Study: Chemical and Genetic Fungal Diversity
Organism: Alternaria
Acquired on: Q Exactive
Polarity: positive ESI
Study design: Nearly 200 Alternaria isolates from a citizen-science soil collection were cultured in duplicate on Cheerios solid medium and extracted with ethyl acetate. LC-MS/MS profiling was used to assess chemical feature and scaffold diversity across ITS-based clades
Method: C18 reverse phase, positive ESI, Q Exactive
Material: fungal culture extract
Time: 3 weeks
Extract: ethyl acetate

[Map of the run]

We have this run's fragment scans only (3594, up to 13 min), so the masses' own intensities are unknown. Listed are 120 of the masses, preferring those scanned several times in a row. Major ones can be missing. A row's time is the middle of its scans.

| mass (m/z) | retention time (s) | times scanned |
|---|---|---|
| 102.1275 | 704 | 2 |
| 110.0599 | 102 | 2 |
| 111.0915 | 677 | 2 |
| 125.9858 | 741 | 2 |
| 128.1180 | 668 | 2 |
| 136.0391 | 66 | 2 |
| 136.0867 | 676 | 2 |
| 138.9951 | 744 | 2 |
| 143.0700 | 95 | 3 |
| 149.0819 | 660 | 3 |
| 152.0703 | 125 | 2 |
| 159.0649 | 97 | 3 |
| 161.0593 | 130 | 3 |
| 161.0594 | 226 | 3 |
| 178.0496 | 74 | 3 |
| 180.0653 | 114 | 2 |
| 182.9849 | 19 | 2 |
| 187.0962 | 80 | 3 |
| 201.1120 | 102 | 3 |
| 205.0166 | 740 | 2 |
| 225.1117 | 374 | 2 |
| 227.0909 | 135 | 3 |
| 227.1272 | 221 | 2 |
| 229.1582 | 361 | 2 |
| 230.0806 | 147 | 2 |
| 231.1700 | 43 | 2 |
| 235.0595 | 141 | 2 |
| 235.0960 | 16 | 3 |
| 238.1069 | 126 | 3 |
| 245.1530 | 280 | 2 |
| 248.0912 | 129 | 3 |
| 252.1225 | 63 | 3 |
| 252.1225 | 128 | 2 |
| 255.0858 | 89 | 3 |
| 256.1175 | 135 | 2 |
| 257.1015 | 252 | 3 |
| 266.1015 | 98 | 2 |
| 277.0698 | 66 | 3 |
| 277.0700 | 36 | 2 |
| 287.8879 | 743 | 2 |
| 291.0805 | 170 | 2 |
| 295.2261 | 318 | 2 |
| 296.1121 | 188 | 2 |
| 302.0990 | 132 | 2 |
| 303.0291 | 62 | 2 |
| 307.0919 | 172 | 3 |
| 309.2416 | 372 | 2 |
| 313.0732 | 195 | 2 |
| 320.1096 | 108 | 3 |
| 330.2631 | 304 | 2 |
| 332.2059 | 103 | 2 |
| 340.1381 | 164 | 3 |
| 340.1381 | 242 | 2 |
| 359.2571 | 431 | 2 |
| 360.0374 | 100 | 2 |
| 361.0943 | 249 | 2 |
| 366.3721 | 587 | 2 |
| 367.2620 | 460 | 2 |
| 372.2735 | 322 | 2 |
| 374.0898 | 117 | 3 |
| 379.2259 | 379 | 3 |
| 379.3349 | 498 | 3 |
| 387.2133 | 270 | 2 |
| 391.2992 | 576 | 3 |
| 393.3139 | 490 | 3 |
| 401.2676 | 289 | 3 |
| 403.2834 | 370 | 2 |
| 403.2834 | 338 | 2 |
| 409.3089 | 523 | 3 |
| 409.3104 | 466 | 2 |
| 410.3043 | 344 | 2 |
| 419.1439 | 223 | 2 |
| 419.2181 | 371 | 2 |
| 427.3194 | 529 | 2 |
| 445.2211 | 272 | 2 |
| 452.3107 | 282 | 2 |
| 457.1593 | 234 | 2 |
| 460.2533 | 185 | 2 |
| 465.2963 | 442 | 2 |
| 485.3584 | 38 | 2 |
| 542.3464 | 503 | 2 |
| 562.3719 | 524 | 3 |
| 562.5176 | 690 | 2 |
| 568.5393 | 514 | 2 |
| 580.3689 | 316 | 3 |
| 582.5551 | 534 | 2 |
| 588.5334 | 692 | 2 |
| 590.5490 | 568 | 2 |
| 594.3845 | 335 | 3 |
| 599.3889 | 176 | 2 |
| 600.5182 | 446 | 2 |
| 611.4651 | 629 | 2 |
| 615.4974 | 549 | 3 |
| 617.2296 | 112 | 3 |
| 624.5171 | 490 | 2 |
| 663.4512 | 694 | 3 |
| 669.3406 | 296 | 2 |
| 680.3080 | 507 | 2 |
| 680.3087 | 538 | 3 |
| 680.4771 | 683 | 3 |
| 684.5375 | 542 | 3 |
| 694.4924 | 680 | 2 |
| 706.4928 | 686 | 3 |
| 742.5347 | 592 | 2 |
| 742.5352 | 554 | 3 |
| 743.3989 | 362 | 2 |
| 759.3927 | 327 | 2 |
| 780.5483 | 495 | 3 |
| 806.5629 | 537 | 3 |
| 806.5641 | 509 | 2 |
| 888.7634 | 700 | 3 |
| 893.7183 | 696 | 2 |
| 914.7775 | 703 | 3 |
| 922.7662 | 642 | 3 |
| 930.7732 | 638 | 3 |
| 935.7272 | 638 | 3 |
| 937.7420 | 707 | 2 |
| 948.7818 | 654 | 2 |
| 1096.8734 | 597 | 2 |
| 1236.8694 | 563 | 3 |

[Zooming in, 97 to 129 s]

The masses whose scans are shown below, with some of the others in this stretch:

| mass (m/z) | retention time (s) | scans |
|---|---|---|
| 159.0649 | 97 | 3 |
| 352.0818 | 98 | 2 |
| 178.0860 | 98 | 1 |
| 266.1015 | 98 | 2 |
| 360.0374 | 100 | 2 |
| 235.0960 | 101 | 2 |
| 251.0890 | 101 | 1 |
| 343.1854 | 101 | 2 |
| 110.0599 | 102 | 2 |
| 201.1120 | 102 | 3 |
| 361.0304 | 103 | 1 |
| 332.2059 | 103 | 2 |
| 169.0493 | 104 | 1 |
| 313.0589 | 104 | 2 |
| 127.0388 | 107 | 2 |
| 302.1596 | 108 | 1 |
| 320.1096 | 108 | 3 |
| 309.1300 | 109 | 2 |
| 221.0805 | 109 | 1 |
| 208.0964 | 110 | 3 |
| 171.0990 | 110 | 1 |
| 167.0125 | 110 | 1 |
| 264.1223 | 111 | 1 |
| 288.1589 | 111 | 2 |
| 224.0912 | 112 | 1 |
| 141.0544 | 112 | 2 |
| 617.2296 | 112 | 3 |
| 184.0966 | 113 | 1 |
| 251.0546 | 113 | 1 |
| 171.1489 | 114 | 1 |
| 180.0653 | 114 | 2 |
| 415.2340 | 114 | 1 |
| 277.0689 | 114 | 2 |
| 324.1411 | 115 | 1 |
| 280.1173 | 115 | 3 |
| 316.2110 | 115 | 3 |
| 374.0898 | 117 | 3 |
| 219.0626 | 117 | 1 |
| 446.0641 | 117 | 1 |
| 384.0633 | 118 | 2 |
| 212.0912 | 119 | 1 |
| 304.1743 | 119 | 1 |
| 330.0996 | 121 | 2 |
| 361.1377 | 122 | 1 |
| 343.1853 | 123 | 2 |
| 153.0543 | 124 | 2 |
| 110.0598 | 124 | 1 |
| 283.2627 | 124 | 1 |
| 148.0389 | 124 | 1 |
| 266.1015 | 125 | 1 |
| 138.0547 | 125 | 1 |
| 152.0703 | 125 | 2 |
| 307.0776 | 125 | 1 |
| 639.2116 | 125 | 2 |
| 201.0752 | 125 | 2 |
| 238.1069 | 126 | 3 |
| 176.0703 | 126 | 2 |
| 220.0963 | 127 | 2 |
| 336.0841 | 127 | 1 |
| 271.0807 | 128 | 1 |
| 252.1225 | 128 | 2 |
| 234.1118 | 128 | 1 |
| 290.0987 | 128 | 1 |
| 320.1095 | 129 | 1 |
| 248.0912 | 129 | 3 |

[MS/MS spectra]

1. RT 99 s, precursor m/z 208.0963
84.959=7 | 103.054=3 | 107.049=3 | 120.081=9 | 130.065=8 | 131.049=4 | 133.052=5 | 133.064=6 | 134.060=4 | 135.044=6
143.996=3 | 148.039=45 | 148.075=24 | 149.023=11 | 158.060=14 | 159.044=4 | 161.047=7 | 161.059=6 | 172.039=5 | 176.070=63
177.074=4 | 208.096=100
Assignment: Likely formula C11H13NO3 ([M+H]+, ion C11H14NO3+).
Peaks: m/z 208.096 precursor; m/z 176.070 C10H10NO2+ loss of CH4O; m/z 161.059 C10H9O2+ loss of CH5NO; m/z 161.047 C9H7NO2+•; m/z 159.044 C10H7O2+; m/z 158.060 C10H8NO+; m/z 149.023 C8H5O3+ loss of C3H9N; m/z 148.075 C9H10NO+ loss of C2H4O2; m/z 148.039 C8H6NO2+ loss of C3H8O; m/z 135.044 C8H7O2+ loss of C3H7NO; m/z 134.060 C8H8NO+ loss of C3H6O2; m/z 133.064 C9H9O+ loss of C2H5NO2; m/z 131.049 C9H7O+ loss of C2H7NO2; m/z 130.065 C9H8N+ loss of C2H6O3; m/z 120.081 C8H10N+ loss of C3H4O3; m/z 107.049 C7H7O+; m/z 103.054 C8H7+

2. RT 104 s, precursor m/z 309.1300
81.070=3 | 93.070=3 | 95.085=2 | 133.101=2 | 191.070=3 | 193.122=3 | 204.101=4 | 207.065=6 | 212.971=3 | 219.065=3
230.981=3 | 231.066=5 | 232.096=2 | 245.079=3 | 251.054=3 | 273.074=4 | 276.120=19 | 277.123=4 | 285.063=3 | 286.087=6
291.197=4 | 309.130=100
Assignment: Tentative composition C14H22NaO6+. This ion alone may not settle the call.

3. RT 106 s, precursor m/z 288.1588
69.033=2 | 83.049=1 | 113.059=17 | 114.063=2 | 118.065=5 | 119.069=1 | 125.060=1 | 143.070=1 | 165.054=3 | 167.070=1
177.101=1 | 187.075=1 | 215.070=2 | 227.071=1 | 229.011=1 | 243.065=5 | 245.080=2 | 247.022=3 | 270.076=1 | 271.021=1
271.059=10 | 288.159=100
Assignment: Likely formula C17H21NO3 ([M+H]+, ion C17H22NO3+). A better scan would help confirm this.
Peaks: m/z 288.159 precursor; m/z 215.070 C13H11O3+ loss of C4H11N; m/z 187.075 C12H11O2+; m/z 167.070 C9H11O3+; m/z 165.054 C9H9O3+; m/z 143.070 C7H11O3+; m/z 125.060 C7H9O2+; m/z 118.065 C8H8N+; m/z 113.059 C6H9O2+; m/z 83.049 C5H7O+; m/z 69.033 C4H5O+

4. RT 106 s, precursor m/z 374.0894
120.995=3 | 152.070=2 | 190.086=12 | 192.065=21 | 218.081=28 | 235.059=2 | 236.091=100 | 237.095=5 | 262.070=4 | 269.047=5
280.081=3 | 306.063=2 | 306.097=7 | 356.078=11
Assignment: C15H20NO8S+ fits the precursor's mass; [M+H]+ of C15H19NO8S. Structure not assigned.
Peaks: m/z 356.078 C15H18NO7S+ loss of H2O; m/z 306.097 C15H16NO6+; m/z 269.047 C12H13O5S+; m/z 262.070 C13H12NO5+; m/z 236.091 C12H14NO4+; m/z 218.081 C12H12NO3+; m/z 192.065 C10H10NO3+; m/z 190.086 C11H12NO2+

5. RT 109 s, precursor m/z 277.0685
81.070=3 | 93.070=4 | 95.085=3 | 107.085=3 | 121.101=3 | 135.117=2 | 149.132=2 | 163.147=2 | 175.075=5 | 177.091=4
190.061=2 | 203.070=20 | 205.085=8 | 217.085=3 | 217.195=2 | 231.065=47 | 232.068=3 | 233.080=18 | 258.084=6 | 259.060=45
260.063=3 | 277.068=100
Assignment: By mass alone: 121.101 C9H13+, 107.085 C8H11+, 95.085 C7H11+, 93.070 C7H9+, 81.070 C6H9+. Formula: undetermined. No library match.

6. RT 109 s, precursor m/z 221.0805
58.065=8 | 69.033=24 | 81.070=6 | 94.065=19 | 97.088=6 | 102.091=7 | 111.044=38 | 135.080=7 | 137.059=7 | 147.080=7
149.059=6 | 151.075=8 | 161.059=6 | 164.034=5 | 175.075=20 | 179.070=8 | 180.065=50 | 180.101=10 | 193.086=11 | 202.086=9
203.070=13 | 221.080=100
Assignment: The ion is C12H13O4+.
Peaks: m/z 221.080 precursor; m/z 203.070 C12H11O3+ loss of H2O; m/z 193.086 C11H13O3+ loss of CO; m/z 179.070 C10H11O3+ loss of C2H2O; m/z 175.075 C11H11O2+ loss of CH2O2; m/z 161.059 C10H9O2+ loss of C2H4O2; m/z 151.075 C9H11O2+ loss of C3H2O2; m/z 149.059 C9H9O2+ loss of C3H4O2; m/z 147.080 C10H11O+ loss of C2H2O3; m/z 137.059 C8H9O2+ loss of C4H4O2; m/z 135.080 C9H11O+ loss of C3H2O3; m/z 111.044 C6H7O2+; m/z 81.070 C6H9+; m/z 69.033 C4H5O+

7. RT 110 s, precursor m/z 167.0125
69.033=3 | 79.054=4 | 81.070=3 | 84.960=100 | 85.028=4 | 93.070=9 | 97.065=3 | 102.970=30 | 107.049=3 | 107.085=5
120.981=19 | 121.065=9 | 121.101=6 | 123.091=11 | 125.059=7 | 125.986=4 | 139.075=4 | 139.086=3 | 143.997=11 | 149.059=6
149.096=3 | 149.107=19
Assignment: Probably not a sample metabolite as such: calcium adduct ion, CaC5H7N2O2+. A better scan would help confirm this.

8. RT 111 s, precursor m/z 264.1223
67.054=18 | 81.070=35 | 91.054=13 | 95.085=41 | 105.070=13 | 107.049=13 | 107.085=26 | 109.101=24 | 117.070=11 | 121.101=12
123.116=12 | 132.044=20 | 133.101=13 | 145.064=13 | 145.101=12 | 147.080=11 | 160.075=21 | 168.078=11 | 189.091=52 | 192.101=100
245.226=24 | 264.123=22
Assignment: The ion is C14H18NO4+.
Peaks: m/z 264.123 precursor; m/z 192.101 C11H14NO2+ loss of C3H4O2; m/z 189.091 C12H13O2+ loss of C2H5NO2; m/z 168.078 C9H12O3+•; m/z 160.075 C10H10NO+; m/z 147.080 C10H11O+; m/z 145.101 C11H13+; m/z 145.064 C10H9O+; m/z 133.101 C10H13+; m/z 132.044 C8H6NO+; m/z 123.116 C9H15+; m/z 121.101 C9H13+; m/z 117.070 C9H9+; m/z 109.101 C8H13+; m/z 107.085 C8H11+; m/z 107.049 C7H7O+; m/z 105.070 C8H9+; m/z 95.085 C7H11+; m/z 91.054 C7H7+; m/z 81.070 C6H9+; m/z 67.054 C5H7+

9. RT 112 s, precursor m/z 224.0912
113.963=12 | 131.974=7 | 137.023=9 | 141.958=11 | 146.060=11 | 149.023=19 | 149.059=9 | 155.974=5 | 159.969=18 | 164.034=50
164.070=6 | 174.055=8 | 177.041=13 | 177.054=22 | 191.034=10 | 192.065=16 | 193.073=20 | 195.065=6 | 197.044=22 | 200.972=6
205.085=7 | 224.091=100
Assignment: The ion is C11H14NO4+.
Peaks: m/z 224.091 precursor; m/z 195.065 C10H11O4+ loss of CH3N; m/z 193.073 C10H11NO3+•; m/z 192.065 C10H10NO3+ loss of CH4O; m/z 177.054 C10H9O3+ loss of CH5NO; m/z 177.041 C9H7NO3+•; m/z 174.055 C10H8NO2+; m/z 164.070 C9H10NO2+ loss of C2H4O2; m/z 164.034 C8H6NO3+ loss of C3H8O; m/z 149.059 C9H9O2+ loss of C2H5NO2; m/z 149.023 C8H5O3+ loss of C3H9NO; m/z 146.060 C9H8NO+ loss of C2H6O3; m/z 137.023 C7H5O3+ loss of C4H9NO

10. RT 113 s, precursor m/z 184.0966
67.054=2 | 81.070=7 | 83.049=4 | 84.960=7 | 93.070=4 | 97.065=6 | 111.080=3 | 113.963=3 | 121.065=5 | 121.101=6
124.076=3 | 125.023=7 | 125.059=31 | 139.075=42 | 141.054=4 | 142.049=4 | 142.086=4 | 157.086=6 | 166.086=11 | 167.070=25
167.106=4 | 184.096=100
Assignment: Likely formula C9H13NO3 ([M+H]+, ion C9H14NO3+).
Ranked candidates for C9H13NO3 [M+H]+: 3-Aipta, CC(=O)C1=C(O)C(C(C)C)NC1=O, p=0.20; not listed, p=0.80
Peaks: m/z 184.096 precursor; m/z 167.070 C9H11O3+ loss of NH3; m/z 166.086 C9H12NO2+ loss of H2O; m/z 157.086 C8H13O3+ loss of HCN; m/z 142.086 C7H12NO2+ loss of C2H2O; m/z 142.049 C6H8NO3+ loss of C3H6; m/z 141.054 C7H9O3+ loss of C2H5N; m/z 139.075 C8H11O2+ loss of CH3NO; m/z 125.059 C7H9O2+ loss of C2H5NO; m/z 125.023 C6H5O3+ loss of C3H9N; m/z 124.076 C7H10NO+ loss of C2H4O2; m/z 121.065 C8H9O+ loss of CH5NO2; m/z 111.080 C7H11O+ loss of C2H3NO2; m/z 97.065 C6H9O+ loss of C3H5NO2; m/z 93.070 C7H9+ loss of C2H5NO3; m/z 83.049 C5H7O+; m/z 81.070 C6H9+; m/z 67.054 C5H7+

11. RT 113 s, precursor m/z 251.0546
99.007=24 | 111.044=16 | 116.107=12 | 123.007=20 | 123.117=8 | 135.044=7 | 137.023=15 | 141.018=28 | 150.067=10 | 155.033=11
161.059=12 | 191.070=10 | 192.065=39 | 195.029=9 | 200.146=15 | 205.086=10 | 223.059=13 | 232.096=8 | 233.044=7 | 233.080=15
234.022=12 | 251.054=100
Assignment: The ion is C12H11O6+.
Peaks: m/z 251.054 precursor; m/z 233.044 C12H9O5+ loss of H2O; m/z 223.059 C11H11O5+ loss of CO; m/z 195.029 C9H7O5+ loss of C3H4O; m/z 161.059 C10H9O2+ loss of C2H2O4; m/z 155.033 C7H7O4+ loss of C5H4O2; m/z 150.067 C9H10O2+•; m/z 141.018 C6H5O4+; m/z 137.023 C7H5O3+; m/z 135.044 C8H7O2+; m/z 111.044 C6H7O2+; m/z 99.007 C4H3O3+

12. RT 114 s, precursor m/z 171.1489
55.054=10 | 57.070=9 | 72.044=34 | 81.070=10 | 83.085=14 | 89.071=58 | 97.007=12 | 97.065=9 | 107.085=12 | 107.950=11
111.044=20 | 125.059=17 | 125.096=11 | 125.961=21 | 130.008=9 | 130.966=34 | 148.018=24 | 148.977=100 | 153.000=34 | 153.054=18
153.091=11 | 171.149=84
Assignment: Tentative composition C9H19N2O+. Some main peaks are unassigned, so the spectrum may be mixed.

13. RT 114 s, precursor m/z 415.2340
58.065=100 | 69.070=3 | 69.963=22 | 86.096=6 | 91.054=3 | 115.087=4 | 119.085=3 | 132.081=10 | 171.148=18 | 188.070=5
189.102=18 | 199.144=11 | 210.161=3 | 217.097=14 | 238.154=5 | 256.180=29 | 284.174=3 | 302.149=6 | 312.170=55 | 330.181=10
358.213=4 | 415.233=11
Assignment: C22H30N4O4, [M+H]+: Tentoxin or an isomer (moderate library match). CC(C)CC1NC(=O)C(C)N(C)C(=O)CNC(=O)C(=Cc2ccccc2)N(C)C1=O. Class: Organic acids and derivatives > Carboxylic acids and derivatives.
Peaks: m/z 415.233 precursor; m/z 330.181 C18H24N3O3+ loss of C4H7NO; m/z 312.170 C18H22N3O2+; m/z 284.174 C17H22N3O+; m/z 256.180 C16H22N3+; m/z 238.154 C12H20N3O2+; m/z 217.097 C12H13N2O2+; m/z 199.144 C10H19N2O2+; m/z 189.102 C11H13N2O+; m/z 188.070 C11H10NO2+; m/z 171.148 C9H19N2O+; m/z 132.081 C9H10N+; m/z 115.087 C5H11N2O+; m/z 91.054 C7H7+; m/z 86.096 C5H12N+; m/z 69.070 C5H9+; m/z 58.065 C3H8N+

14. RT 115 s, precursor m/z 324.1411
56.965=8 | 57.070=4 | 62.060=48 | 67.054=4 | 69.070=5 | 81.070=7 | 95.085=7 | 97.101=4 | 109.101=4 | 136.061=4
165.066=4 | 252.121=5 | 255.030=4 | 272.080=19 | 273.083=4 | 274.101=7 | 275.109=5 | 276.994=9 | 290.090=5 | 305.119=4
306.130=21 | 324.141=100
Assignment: Tentative composition C14H23NNaO6+.
Peaks: m/z 324.141 precursor; m/z 306.130 C14H21NNaO5+ loss of H2O; m/z 252.121 C11H19NNaO4+ loss of C3H4O2; m/z 109.101 C8H13+; m/z 97.101 C7H13+; m/z 95.085 C7H11+; m/z 81.070 C6H9+; m/z 69.070 C5H9+; m/z 67.054 C5H7+; m/z 62.060 C2H8NO+; m/z 57.070 C4H9+

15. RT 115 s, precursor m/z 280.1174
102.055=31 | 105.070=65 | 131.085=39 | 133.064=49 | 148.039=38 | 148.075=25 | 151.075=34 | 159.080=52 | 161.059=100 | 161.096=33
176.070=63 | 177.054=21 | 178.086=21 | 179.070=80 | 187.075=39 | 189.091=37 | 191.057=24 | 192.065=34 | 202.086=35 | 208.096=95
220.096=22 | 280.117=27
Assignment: The ion is C14H18NO5+.
Ranked candidates: C=C1C(O)C2(C(=O)N1OC)C(=CCC)C=CC(=O)C2O as [M+H]+, p=0.32; CCC=C1C=CC(=O)C(O)C12C(=O)N(OC)C1(C)OC21 as [M+H]+, p=0.08; CC=CC1C=CC(=O)C(O)C12C(=O)N(OC)C(C)(O)C2O as [M+H-H2O]+, p=0.04; not listed, p=0.56
Peaks: m/z 280.117 precursor; m/z 220.096 C12H14NO3+ loss of C2H4O2; m/z 208.096 C11H14NO3+ loss of C3H4O2; m/z 202.086 C12H12NO2+ loss of C2H6O3; m/z 192.065 C10H10NO3+ loss of C4H8O2; m/z 191.057 C10H9NO3+•; m/z 189.091 C12H13O2+ loss of C2H5NO3; m/z 187.075 C12H11O2+ loss of C2H7NO3; m/z 179.070 C10H11O3+; m/z 178.086 C10H12NO2+; m/z 177.054 C10H9O3+; m/z 176.070 C10H10NO2+; m/z 161.096 C11H13O+; m/z 161.059 C10H9O2+; m/z 159.080 C11H11O+; m/z 151.075 C9H11O2+; m/z 148.075 C9H10NO+; m/z 148.039 C8H6NO2+; m/z 133.064 C9H9O+; m/z 131.085 C10H11+; m/z 105.070 C8H9+; m/z 102.055 C4H8NO2+

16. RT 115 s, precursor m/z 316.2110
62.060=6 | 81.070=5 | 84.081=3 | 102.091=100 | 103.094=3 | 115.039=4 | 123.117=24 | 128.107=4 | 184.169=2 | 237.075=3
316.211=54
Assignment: Likely formula C16H29NO5 ([M+H]+, ion C16H30NO5+). Class: Fatty Acyls.
Ranked candidates for C16H29NO5 [M+H]+: COC(=O)CCC(=O)OCCN1C(C)(C)CC(O)CC1(C)C, p=0.11; CC1(C)CC(OC(=O)CCCC(=O)O)CC(C)(C)N1CCO (in silico), p=0.03; COC(=O)CCC(=O)OC1CC(C)(C)N(CCO)C(C)(C)C1 (in silico), p=0.03; not listed, p=0.83
Peaks: m/z 316.211 precursor; m/z 128.107 C7H14NO+; m/z 123.117 C9H15+; m/z 115.039 C5H7O3+; m/z 102.091 C5H12NO+; m/z 81.070 C6H9+; m/z 62.060 C2H8NO+

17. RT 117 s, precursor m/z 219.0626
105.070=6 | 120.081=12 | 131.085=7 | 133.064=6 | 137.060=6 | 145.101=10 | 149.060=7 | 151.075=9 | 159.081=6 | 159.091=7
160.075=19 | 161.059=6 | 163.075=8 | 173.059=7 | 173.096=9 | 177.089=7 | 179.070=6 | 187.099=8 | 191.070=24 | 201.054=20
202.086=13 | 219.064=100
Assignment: By mass alone: 137.060 C8H9O2+, 105.070 C8H9+. Formula: undetermined. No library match.

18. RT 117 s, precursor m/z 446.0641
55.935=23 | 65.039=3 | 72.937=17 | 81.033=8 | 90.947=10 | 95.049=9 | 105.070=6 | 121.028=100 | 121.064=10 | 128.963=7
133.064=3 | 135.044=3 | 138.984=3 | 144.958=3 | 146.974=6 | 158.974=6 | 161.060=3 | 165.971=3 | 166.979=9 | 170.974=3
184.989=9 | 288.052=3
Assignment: By mass alone: 121.064 C8H9O+, 105.070 C8H9+, 95.049 C6H7O+, 81.033 C5H5O+. Formula: undetermined. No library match.

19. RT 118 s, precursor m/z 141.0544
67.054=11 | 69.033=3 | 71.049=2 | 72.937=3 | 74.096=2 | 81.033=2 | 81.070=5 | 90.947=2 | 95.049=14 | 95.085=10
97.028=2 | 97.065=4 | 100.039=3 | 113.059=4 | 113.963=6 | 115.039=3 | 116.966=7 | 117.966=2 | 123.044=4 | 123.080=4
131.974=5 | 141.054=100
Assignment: Likely formula C7H8O3 ([M+H]+, ion C7H9O3+).
Peaks: m/z 141.054 precursor; m/z 123.044 C7H7O2+ loss of H2O; m/z 115.039 C5H7O3+ loss of C2H2; m/z 113.059 C6H9O2+ loss of CO; m/z 97.065 C6H9O+ loss of CO2; m/z 97.028 C5H5O2+ loss of C2H4O; m/z 95.049 C6H7O+ loss of CH2O2; m/z 81.033 C5H5O+ loss of C2H4O2; m/z 71.049 C4H7O+ loss of C3H2O2; m/z 69.033 C4H5O+ loss of C3H4O2; m/z 67.054 C5H7+ loss of C2H2O3

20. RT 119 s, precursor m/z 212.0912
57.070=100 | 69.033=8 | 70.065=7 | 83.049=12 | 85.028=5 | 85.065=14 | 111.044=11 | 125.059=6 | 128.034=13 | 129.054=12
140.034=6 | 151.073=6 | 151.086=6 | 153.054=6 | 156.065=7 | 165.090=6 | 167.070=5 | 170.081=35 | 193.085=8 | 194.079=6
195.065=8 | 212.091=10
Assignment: The ion is C10H14NO4+.
Peaks: m/z 212.091 precursor; m/z 195.065 C10H11O4+ loss of NH3; m/z 170.081 C8H12NO3+ loss of C2H2O; m/z 167.070 C9H11O3+ loss of CH3NO; m/z 156.065 C7H10NO3+ loss of C3H4O; m/z 153.054 C8H9O3+ loss of C2H5NO; m/z 140.034 C6H6NO3+ loss of C4H8O; m/z 129.054 C6H9O3+ loss of C4H5NO; m/z 128.034 C5H6NO3+ loss of C5H8O; m/z 125.059 C7H9O2+ loss of C3H5NO2; m/z 111.044 C6H7O2+; m/z 85.065 C5H9O+; m/z 85.028 C4H5O2+; m/z 83.049 C5H7O+; m/z 70.065 C4H8N+; m/z 69.033 C4H5O+; m/z 57.070 C4H9+

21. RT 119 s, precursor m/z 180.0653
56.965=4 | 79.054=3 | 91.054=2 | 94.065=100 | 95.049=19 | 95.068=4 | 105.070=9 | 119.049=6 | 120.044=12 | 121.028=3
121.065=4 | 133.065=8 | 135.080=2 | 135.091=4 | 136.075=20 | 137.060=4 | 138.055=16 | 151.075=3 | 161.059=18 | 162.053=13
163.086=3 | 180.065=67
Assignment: The ion is C9H10NO3+.
Peaks: m/z 180.065 precursor; m/z 138.055 C7H8NO2+ loss of C2H2O; m/z 137.060 C8H9O2+ loss of HNCO; m/z 136.075 C8H10NO+ loss of CO2; m/z 120.044 C7H6NO+ loss of C2H4O2; m/z 119.049 C8H7O+ loss of CH3NO2; m/z 105.070 C8H9+ loss of CHNO3; m/z 95.049 C6H7O+ loss of C3H3NO2; m/z 94.065 C6H8N+ loss of C3H2O3

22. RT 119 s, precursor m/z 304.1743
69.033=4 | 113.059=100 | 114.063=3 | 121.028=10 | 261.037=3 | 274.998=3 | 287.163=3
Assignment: Likely formula C14H22O6 ([M+NH4]+, ion C14H26NO6+). Class: Carboxylic acids and derivatives.
Ranked candidates for C14H22O6 [M+NH4]+: C=C(C)C(=O)OCCOCCOCCOC(=O)C(=C)C, p=0.61; not listed, p=0.39
Peaks: m/z 121.028 C7H5O2+; m/z 113.059 C6H9O2+

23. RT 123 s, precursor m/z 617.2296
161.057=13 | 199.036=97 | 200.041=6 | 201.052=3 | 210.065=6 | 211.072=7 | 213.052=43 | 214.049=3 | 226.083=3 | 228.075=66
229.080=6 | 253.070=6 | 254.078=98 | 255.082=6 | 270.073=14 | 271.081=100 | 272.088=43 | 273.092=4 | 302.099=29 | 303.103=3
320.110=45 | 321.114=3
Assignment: Tentative composition C28H38N2NaO12+.
Peaks: m/z 320.110 C14H19NNaO6+; m/z 302.099 C14H17NNaO5+; m/z 272.088 C13H15NNaO4+; m/z 271.081 C12H15O7+; m/z 270.073 C13H13NNaO4+; m/z 254.078 C13H13NNaO3+; m/z 253.070 C12H13O6+; m/z 228.075 C12H13NaO3+•; m/z 213.052 C11H10NaO3+; m/z 211.072 C12H12NaO2+; m/z 199.036 C10H8NaO3+; m/z 161.057 C8H10NaO2+

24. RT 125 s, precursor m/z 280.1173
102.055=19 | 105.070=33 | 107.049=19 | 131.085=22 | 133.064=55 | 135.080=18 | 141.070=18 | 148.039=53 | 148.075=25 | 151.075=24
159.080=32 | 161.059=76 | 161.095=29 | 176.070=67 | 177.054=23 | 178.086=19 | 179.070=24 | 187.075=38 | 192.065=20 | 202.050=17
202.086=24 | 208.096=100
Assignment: The ion is C14H18NO5+.
Peaks: m/z 208.096 C11H14NO3+ loss of C3H4O2; m/z 202.086 C12H12NO2+ loss of C2H6O3; m/z 202.050 C11H8NO3+; m/z 192.065 C10H10NO3+ loss of C4H8O2; m/z 187.075 C12H11O2+ loss of C2H7NO3; m/z 179.070 C10H11O3+; m/z 178.086 C10H12NO2+; m/z 177.054 C10H9O3+; m/z 176.070 C10H10NO2+; m/z 161.095 C11H13O+; m/z 161.059 C10H9O2+; m/z 159.080 C11H11O+; m/z 151.075 C9H11O2+; m/z 148.075 C9H10NO+; m/z 148.039 C8H6NO2+; m/z 141.070 C11H9+; m/z 135.080 C9H11O+; m/z 133.064 C9H9O+; m/z 131.085 C10H11+; m/z 107.049 C7H7O+; m/z 105.070 C8H9+; m/z 102.055 C4H8NO2+

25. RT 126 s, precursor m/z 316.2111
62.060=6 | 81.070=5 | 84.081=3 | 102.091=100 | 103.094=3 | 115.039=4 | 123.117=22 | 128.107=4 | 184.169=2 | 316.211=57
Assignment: Likely formula C16H29NO5 ([M+H]+, ion C16H30NO5+). Class: Fatty Acyls.
Ranked candidates for C16H29NO5 [M+H]+: COC(=O)CCC(=O)OCCN1C(C)(C)CC(O)CC1(C)C, p=0.11; CC1(C)CC(OC(=O)CCCC(=O)O)CC(C)(C)N1CCO (in silico), p=0.03; COC(=O)CCC(=O)OC1CC(C)(C)N(CCO)C(C)(C)C1 (in silico), p=0.03; not listed, p=0.83
Peaks: m/z 316.211 precursor; m/z 123.117 C9H15+; m/z 115.039 C5H7O3+; m/z 102.091 C5H12NO+; m/z 81.070 C6H9+; m/z 62.060 C2H8NO+

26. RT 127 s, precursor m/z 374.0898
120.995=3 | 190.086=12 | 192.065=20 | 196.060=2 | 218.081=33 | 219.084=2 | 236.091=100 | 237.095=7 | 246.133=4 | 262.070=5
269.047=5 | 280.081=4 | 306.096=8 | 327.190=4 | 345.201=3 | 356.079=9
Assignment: Formula only (level 4): ion C15H20NO8S+; adduct uncertain.
Peaks: m/z 356.079 C15H18NO7S+ loss of H2O; m/z 306.096 C15H16NO6+; m/z 269.047 C12H13O5S+; m/z 262.070 C13H12NO5+; m/z 236.091 C12H14NO4+; m/z 218.081 C12H12NO3+; m/z 192.065 C10H10NO3+; m/z 190.086 C11H12NO2+

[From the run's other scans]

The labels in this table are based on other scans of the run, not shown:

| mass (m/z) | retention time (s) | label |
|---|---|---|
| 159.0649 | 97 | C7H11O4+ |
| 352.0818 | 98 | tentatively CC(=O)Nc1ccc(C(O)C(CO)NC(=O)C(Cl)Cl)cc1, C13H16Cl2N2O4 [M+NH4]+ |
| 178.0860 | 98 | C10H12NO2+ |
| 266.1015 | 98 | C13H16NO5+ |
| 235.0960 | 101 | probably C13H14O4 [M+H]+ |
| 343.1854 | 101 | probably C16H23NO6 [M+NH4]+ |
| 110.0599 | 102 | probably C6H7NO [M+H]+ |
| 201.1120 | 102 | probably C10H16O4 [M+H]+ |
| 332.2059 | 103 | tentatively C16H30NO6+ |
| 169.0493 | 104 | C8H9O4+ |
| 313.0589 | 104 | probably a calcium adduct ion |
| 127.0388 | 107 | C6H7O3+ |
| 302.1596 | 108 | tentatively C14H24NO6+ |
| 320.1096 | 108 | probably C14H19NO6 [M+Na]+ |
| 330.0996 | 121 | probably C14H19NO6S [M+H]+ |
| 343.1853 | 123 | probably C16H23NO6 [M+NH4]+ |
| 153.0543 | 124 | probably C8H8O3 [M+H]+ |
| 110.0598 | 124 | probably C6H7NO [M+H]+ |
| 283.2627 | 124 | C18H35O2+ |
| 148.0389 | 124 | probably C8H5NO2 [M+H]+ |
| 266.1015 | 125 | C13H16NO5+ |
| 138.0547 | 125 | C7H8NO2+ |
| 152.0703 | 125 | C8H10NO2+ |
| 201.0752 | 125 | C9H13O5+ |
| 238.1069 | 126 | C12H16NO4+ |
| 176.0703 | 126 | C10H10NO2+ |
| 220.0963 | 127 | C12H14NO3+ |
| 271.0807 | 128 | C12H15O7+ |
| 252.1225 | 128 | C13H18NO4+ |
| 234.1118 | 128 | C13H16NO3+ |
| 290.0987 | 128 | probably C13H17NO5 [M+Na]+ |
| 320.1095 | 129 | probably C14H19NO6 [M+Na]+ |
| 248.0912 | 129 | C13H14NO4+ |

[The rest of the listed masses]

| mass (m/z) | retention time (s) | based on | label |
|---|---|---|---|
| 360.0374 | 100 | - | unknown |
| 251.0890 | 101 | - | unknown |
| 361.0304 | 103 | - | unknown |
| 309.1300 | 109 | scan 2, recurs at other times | tentatively C14H22NaO6+ (perhaps background, or a peak's tail) |
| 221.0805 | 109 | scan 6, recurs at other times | C12H13O4+ (perhaps background, or a peak's tail) |
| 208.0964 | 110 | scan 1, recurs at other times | probably C11H13NO3 [M+H]+ (perhaps background, or a peak's tail) |
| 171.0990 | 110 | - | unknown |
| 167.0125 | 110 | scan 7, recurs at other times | probably a calcium adduct ion (perhaps background, or a peak's tail) |
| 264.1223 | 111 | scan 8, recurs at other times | C14H18NO4+ (perhaps background, or a peak's tail) |
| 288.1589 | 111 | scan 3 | probably C17H21NO3 [M+H]+ |
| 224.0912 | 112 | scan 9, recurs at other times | C11H14NO4+ (perhaps background, or a peak's tail) |
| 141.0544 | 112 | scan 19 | probably C7H8O3 [M+H]+ |
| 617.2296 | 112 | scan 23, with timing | probably [2M+Na]+ of the molecule that gives 320.1096 (C14H19NO6) |
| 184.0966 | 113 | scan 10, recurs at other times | probably C9H13NO3 [M+H]+ (perhaps background, or a peak's tail) |
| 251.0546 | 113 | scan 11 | C12H11O6+ |
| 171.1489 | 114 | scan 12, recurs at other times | tentatively C9H19N2O+ (the spectrum may be mixed) (perhaps background, or a peak's tail) |
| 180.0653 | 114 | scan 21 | C9H10NO3+ |
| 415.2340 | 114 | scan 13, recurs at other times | tentatively Tentoxin or an isomer, C22H30N4O4 [M+H]+ (perhaps background, or a peak's tail) |
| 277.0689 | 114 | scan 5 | unknown |
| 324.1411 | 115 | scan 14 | tentatively C14H23NNaO6+ |
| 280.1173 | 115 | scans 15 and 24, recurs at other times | C14H18NO5+ (perhaps background, or a peak's tail) |
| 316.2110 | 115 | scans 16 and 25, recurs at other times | probably C16H29NO5 [M+H]+ (perhaps background, or a peak's tail) |
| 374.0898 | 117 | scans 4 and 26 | probably C15H19NO8S [M+H]+ |
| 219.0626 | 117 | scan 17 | unknown |
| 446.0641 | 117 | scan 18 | unknown |
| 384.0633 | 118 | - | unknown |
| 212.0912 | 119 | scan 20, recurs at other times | C10H14NO4+ (perhaps background, or a peak's tail) |
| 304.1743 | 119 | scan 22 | probably C14H22O6 [M+NH4]+ |
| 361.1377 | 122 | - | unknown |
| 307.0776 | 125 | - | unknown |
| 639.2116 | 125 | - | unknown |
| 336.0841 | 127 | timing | probably [M+K]+ of the molecule that gives 320.1095 (C14H19NO6) |

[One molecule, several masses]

- At 108 s, 2 masses probably come from one molecule, C14H19NO6: 320.1096 [M+Na]+ and 617.2296 [2M+Na]+.
- At 129 s, 2 masses probably come from one molecule, C14H19NO6: 320.1095 [M+Na]+ and 336.0841 [M+K]+.